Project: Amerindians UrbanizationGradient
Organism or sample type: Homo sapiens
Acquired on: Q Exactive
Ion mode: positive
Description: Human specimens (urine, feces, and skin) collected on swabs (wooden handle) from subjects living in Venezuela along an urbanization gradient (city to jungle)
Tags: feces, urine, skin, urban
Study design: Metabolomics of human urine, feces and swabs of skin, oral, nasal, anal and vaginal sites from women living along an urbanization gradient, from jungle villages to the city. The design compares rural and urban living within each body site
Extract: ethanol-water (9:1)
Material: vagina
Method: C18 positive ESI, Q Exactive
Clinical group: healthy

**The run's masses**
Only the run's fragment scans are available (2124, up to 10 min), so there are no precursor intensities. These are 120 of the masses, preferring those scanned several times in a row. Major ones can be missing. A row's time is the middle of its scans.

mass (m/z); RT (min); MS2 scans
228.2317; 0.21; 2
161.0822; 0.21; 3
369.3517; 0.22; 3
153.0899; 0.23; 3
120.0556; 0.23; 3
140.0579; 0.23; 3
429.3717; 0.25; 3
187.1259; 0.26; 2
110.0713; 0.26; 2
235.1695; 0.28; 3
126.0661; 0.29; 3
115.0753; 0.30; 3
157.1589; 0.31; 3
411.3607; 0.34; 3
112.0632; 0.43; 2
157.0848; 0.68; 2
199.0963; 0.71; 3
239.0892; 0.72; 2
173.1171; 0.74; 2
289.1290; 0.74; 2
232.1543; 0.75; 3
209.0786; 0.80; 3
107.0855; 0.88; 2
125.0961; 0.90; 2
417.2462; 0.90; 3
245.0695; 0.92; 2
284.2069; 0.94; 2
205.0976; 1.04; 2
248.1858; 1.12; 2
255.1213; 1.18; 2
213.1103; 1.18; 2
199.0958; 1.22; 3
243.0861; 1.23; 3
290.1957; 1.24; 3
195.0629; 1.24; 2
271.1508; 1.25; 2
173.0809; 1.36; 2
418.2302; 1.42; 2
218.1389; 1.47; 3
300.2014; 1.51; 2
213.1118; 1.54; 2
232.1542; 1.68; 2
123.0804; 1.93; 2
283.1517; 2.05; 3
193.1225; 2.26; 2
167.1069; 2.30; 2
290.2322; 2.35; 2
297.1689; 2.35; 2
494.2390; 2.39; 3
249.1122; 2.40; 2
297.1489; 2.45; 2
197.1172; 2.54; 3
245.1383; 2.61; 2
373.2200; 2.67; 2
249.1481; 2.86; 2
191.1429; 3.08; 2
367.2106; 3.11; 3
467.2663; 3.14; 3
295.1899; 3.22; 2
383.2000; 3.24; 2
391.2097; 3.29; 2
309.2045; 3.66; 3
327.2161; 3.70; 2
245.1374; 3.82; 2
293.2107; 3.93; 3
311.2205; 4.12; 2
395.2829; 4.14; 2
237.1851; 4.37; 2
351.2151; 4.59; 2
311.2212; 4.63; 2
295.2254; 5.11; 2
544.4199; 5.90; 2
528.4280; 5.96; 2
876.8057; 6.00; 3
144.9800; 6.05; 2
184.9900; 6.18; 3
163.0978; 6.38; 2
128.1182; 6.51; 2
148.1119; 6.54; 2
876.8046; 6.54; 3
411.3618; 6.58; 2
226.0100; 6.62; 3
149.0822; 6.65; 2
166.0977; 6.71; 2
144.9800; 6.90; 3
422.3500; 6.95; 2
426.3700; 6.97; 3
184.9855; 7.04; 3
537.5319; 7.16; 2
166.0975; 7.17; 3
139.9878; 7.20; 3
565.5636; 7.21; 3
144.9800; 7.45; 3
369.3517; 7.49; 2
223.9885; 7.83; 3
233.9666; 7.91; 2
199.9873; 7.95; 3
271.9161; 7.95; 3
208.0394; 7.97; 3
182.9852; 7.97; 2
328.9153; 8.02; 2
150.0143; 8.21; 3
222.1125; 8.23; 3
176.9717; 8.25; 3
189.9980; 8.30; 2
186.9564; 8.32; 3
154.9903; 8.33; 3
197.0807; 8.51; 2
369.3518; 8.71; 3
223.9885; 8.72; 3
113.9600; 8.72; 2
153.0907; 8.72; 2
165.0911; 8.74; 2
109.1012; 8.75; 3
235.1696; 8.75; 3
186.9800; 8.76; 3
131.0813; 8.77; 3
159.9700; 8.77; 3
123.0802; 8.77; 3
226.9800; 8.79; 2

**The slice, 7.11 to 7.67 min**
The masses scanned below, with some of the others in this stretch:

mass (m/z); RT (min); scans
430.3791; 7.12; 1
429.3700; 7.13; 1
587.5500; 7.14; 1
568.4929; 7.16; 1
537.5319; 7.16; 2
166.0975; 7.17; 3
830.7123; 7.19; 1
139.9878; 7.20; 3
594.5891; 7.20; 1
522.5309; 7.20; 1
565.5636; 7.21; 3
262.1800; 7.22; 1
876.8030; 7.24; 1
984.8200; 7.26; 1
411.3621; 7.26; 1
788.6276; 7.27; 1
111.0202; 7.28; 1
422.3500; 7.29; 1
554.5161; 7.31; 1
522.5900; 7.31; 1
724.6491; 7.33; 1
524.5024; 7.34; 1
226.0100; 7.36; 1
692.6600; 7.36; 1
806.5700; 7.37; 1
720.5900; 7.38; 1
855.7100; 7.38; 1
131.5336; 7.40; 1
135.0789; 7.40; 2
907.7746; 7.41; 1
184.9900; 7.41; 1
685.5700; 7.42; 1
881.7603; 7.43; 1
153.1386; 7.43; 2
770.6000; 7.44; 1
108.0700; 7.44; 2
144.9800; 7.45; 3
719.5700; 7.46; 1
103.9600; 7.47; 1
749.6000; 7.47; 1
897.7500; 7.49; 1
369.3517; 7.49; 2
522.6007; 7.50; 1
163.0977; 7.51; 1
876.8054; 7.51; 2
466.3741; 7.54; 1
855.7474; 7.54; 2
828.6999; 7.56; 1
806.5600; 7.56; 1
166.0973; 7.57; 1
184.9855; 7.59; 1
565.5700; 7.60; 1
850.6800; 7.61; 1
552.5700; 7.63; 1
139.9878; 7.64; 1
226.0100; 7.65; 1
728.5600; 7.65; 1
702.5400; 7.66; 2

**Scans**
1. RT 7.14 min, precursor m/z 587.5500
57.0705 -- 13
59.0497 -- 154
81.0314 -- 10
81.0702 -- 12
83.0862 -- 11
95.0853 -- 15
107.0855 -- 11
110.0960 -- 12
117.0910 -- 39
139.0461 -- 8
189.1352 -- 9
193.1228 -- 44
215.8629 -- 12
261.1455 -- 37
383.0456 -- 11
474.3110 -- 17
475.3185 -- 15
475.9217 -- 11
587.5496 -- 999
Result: Tentatively N-[2-(hexadecanoylamino)ethyl]octadecanamide, CCCCCCCCCCCCCCCCCC(=O)NCCNC(=O)CCCCCCCCCCCCCCC or a related isomer (C36H72N2O2, [M+Na]+). Another ion of the same compound would help confirm this. Estimated probability 0.56.

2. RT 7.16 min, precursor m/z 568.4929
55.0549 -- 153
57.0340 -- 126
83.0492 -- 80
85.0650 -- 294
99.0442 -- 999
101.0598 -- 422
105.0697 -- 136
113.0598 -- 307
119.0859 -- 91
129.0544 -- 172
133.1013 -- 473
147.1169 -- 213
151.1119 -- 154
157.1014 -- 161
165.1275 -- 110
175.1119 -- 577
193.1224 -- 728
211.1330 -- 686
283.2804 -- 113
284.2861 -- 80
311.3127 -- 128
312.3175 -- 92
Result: Best ion formula, uncertain: C34H66NO5+. This scan alone may not settle the call. Estimated probability 0.86.

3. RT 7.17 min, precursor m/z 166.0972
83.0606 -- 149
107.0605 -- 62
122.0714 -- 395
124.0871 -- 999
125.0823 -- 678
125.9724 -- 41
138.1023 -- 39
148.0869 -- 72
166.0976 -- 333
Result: Neutral losses: C2H2O to 124.0871. Assigned product ions: 148.0869 C8H10N3+, 124.0871 C6H10N3+, 122.0714 C6H8N3+, 107.0605 C6H7N2+, 83.0606 C4H7N2+. Likely formula C8H11N3O ([M+H]+, ion C8H12N3O+). Estimated probability 0.88.
Structure candidates for C8H11N3O [M+H]+, most likely first:
- N-[(2-methylpyrimidin-4-yl)methyl]acetamide, CC(=O)NCc1ccnc(C)n1: 0.05
- CC(=O)Cc1cnc(C)nc1N (in silico): 0.05
- Cc1ncc(CCC=O)c(N)n1 (in silico): 0.03
- other: 0.87

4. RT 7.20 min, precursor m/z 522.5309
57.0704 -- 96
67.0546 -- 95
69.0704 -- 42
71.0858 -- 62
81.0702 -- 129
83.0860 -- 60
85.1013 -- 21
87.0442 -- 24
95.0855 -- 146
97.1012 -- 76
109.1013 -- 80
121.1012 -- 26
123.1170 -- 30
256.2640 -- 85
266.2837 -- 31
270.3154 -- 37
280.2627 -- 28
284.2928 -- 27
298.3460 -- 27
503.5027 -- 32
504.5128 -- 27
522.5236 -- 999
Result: Small ions: 109.1013 C8H13+, 95.0855 C7H11+, 81.0702 C6H9+, 67.0546 C5H7+, 57.0704 C4H9+.

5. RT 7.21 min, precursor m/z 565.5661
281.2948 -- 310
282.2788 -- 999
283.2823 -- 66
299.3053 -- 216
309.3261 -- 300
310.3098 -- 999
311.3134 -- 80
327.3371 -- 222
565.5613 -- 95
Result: Likely N-[2-(hexadecanoylamino)ethyl]octadecanamide, CCCCCCCCCCCCCCCCCC(=O)NCCNC(=O)CCCCCCCCCCCCCCC or a close isomer (C36H72N2O2, [M+H]+). Estimated probability 0.73.

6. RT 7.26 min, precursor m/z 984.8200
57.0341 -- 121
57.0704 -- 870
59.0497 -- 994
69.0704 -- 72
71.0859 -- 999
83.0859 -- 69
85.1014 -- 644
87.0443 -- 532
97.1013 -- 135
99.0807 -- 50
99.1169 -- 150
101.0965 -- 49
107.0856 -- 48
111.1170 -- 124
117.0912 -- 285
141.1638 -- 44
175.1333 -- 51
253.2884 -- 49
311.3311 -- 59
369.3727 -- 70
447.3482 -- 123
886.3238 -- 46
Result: Small ions: 87.0443 C4H7O2+, 85.1014 C6H13+, 71.0859 C5H11+, 59.0497 C3H7O+, 57.0704 C4H9+.

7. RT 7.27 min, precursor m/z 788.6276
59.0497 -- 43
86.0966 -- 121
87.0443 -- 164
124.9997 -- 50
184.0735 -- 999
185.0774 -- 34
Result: Small ions: 87.0443 C4H7O2+, 86.0966 C5H12N+.

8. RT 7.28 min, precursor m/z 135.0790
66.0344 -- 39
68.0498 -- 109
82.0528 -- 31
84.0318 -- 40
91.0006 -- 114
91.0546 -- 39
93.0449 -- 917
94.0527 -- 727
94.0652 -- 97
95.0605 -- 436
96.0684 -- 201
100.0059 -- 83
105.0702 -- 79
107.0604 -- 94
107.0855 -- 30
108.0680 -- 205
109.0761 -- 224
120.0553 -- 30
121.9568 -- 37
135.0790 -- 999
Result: Neutral losses: HCN to 108.0680. Small ions: 107.0604 C6H7N2+, 95.0605 C5H7N2+, 94.0652 C6H8N+, 93.0449 C5H5N2+, 68.0498 C4H6N+.

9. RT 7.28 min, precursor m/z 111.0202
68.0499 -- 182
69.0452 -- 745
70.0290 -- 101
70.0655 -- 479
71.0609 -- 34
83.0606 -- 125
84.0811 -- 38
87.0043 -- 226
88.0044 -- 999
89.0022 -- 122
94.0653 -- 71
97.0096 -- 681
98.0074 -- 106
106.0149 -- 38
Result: Not annotated.

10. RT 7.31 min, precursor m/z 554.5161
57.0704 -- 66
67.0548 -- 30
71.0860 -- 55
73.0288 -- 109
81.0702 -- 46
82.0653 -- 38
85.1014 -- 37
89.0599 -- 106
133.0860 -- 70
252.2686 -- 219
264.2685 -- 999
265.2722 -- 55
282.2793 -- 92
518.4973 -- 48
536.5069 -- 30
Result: Peaks explained: 282.2793 C18H36NO+, 264.2685 C18H34N+, 252.2686 C17H34N+, 73.0288 C3H5O2+, 71.0860 C5H11+, 57.0704 C4H9+. Likely formula C34H67NO4 ([M+H]+, ion C34H68NO4+). Estimated probability 0.99. Likely class: Sphingolipids.

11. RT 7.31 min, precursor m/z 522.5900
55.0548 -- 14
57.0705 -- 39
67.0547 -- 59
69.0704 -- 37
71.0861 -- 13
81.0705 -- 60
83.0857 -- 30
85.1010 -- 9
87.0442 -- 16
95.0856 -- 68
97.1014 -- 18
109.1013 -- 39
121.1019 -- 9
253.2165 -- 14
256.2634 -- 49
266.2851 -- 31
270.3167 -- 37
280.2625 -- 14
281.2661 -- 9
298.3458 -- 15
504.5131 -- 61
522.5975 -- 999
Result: Small ions: 109.1013 C8H13+, 95.0856 C7H11+, 81.0705 C6H9+, 67.0547 C5H7+, 57.0705 C4H9+.

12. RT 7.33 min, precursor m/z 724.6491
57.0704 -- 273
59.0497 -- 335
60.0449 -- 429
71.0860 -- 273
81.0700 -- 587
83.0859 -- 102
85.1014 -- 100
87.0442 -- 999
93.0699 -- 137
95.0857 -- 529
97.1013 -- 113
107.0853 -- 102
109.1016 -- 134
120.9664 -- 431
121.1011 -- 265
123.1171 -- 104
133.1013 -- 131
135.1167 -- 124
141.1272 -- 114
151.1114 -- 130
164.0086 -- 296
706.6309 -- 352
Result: Small ions: 95.0857 C7H11+, 87.0442 C4H7O2+, 81.0700 C6H9+, 60.0449 C2H6NO+, 59.0497 C3H7O+.

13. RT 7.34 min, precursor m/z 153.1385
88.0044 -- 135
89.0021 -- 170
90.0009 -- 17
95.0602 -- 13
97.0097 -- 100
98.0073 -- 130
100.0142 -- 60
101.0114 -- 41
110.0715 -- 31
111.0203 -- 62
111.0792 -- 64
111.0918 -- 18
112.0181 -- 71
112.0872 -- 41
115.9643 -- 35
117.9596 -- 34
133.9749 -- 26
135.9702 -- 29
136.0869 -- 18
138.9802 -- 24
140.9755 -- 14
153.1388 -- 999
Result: Neutral losses: C3H6 to 111.0918. The ion is C9H17N2+. Another ion of the same compound would help confirm this.

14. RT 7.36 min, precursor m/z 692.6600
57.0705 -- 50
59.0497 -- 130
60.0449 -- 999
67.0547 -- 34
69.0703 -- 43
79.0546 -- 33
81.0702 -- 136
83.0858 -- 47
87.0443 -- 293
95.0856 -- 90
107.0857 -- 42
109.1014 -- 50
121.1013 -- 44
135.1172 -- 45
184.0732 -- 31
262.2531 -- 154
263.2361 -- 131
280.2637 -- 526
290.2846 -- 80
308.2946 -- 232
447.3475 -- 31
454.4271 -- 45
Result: Small ions: 95.0856 C7H11+, 87.0443 C4H7O2+, 81.0702 C6H9+, 60.0449 C2H6NO+, 59.0497 C3H7O+.

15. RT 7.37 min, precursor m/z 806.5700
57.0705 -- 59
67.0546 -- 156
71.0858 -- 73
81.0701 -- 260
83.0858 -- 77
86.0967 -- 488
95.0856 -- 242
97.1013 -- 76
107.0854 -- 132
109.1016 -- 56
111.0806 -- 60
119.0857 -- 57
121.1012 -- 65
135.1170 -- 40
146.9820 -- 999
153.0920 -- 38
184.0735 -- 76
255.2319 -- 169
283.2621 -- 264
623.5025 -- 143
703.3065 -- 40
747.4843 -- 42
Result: Assigned ions: 283.2621 C18H35O2+, 146.9820 C2H5NaO4P+, 86.0967 C5H12N+, 81.0701 C6H9+. Likely formula C44H82NO8P ([M+Na]+, ion C44H82NNaO8P+). Estimated probability 0.79.

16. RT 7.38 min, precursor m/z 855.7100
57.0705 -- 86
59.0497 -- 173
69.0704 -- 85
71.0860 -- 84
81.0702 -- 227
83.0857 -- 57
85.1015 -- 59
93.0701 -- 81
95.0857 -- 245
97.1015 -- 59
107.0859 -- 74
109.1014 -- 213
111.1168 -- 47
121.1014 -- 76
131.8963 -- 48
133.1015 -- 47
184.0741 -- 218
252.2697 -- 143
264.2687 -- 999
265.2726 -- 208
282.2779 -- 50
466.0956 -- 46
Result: Small ions: 109.1014 C8H13+, 95.0857 C7H11+, 81.0702 C6H9+, 59.0497 C3H7O+, 57.0705 C4H9+.

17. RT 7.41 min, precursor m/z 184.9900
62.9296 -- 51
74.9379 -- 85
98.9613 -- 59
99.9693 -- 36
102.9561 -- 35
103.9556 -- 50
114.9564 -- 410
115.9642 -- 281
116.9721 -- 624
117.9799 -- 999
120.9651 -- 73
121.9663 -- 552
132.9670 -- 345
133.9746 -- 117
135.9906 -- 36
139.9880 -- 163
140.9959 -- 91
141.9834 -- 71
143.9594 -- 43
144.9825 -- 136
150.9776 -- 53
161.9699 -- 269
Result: Reads as inorganic or metal-containing ion. Estimated probability 0.80.

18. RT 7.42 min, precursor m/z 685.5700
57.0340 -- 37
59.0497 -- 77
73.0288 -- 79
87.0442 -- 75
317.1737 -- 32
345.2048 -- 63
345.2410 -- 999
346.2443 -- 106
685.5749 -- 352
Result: Small ions: 87.0442 C4H7O2+, 73.0288 C3H5O2+, 59.0497 C3H7O+.

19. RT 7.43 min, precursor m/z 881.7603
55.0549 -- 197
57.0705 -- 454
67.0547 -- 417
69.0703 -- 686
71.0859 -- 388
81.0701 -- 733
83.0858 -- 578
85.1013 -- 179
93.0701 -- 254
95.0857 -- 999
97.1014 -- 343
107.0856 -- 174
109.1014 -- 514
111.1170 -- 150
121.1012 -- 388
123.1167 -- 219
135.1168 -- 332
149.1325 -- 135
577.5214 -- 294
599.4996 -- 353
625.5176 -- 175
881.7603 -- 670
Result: Likely formula C55H102O6 ([M+Na]+, ion C55H102NaO6+). Estimated probability 0.89.

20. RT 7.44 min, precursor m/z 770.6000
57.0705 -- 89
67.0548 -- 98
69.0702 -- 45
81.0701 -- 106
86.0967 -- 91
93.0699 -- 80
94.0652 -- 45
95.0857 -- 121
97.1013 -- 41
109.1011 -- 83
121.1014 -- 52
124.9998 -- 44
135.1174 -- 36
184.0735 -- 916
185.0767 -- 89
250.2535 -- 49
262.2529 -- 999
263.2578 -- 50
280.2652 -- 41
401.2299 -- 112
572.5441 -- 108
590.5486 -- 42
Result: Small ions: 95.0857 C7H11+, 86.0967 C5H12N+, 81.0701 C6H9+, 67.0548 C5H7+, 57.0705 C4H9+.

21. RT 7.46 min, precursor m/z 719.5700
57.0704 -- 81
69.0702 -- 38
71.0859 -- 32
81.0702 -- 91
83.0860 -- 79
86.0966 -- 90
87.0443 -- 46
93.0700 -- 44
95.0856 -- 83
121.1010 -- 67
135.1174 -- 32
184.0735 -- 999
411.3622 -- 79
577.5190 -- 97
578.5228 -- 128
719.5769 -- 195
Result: Likely formula C39H79N2O7P ([M+H]+, ion C39H80N2O7P+). This scan alone may not settle the call. Estimated probability 0.80.

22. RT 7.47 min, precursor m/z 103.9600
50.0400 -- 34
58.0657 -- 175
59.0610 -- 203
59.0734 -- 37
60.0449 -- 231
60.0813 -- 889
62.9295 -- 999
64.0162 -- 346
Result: Not annotated.

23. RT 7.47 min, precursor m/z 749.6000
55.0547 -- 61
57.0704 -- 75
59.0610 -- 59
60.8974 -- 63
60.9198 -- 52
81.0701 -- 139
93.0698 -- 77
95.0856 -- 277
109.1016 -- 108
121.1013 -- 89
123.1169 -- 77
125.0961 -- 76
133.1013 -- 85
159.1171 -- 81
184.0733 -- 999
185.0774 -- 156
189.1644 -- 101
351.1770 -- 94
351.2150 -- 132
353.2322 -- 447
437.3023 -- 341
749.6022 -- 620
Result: Small ions: 159.1171 C12H15+, 123.1169 C9H15+, 109.1016 C8H13+, 95.0856 C7H11+, 81.0701 C6H9+.

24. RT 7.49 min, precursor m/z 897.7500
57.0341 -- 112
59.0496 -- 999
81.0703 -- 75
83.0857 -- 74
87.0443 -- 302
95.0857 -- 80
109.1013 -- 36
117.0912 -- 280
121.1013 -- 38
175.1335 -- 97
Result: Best ion formula, uncertain: C55H102NaO7+. Estimated probability 0.51.

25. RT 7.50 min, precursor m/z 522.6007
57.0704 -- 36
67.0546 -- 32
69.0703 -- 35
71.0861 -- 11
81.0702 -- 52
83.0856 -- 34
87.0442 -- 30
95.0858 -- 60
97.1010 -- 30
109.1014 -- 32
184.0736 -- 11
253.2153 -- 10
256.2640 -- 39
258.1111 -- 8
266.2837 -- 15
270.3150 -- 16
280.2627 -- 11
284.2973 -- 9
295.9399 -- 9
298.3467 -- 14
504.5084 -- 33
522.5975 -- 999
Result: Best ion formula, uncertain: C36H76N+. This scan alone may not settle the call.

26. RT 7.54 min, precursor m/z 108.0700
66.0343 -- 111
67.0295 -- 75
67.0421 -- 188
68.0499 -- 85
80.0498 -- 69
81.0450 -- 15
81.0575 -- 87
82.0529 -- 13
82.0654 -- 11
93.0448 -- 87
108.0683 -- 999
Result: Small ions: 93.0448 C5H5N2+, 80.0498 C5H6N+, 68.0499 C4H6N+, 67.0295 C3H3N2+, 66.0343 C4H4N+.

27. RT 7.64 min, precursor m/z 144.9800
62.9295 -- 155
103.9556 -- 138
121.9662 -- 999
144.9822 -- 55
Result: Reads as inorganic or metal-containing ion. This scan alone may not settle the call. Estimated probability 0.75.

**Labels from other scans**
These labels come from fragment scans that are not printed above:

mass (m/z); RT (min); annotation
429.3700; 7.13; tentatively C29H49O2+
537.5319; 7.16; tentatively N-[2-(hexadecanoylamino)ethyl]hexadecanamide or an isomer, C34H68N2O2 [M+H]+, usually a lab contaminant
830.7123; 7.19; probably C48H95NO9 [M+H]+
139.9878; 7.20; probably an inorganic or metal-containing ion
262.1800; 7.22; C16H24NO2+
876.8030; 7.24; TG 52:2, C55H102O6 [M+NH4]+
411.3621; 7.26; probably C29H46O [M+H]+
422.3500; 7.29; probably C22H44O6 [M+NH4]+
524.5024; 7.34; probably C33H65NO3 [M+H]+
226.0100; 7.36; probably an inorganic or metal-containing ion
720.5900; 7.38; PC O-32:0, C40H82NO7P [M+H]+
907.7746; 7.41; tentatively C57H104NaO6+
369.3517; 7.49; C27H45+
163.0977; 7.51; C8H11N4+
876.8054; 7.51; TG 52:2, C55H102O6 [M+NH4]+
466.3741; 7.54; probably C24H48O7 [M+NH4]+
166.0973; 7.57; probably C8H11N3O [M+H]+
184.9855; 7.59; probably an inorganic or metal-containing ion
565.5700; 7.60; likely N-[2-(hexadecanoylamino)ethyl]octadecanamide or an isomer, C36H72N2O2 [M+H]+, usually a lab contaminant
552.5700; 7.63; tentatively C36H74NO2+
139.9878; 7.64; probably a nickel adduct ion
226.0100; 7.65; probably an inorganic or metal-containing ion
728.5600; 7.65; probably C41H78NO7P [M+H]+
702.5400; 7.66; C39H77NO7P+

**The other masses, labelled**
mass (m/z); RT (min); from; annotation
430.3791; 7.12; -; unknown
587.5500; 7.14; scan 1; tentatively N-[2-(hexadecanoylamino)ethyl]octadecanamide or an isomer, C36H72N2O2 [M+Na]+, usually a lab contaminant
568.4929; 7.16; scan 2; tentatively C34H66NO5+
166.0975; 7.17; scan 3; probably C8H11N3O [M+H]+
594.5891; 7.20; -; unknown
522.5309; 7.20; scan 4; unknown
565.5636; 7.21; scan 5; likely N-[2-(hexadecanoylamino)ethyl]octadecanamide or an isomer, C36H72N2O2 [M+H]+, usually a lab contaminant
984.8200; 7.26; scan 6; unknown
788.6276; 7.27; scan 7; unknown
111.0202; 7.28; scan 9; unknown
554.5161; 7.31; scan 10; probably C34H67NO4 [M+H]+
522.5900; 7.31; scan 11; unknown
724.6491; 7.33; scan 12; unknown
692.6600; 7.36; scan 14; unknown
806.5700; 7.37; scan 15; probably C44H82NO8P [M+Na]+
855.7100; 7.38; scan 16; unknown
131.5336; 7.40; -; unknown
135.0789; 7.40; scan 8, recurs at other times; unknown (perhaps background, or a peak's tail)
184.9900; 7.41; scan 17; probably an inorganic or metal-containing ion
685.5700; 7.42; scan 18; unknown
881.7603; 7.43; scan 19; probably C55H102O6 [M+Na]+
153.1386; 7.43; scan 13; probably C9H17N2+
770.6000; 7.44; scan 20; unknown
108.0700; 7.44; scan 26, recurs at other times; unknown (perhaps background, or a peak's tail)
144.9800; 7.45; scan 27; probably an inorganic or metal-containing ion
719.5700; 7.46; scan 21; probably C39H79N2O7P [M+H]+
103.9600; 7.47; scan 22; unknown
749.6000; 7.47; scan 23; unknown
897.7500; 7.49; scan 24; tentatively C55H102NaO7+
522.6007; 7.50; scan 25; tentatively C36H76N+
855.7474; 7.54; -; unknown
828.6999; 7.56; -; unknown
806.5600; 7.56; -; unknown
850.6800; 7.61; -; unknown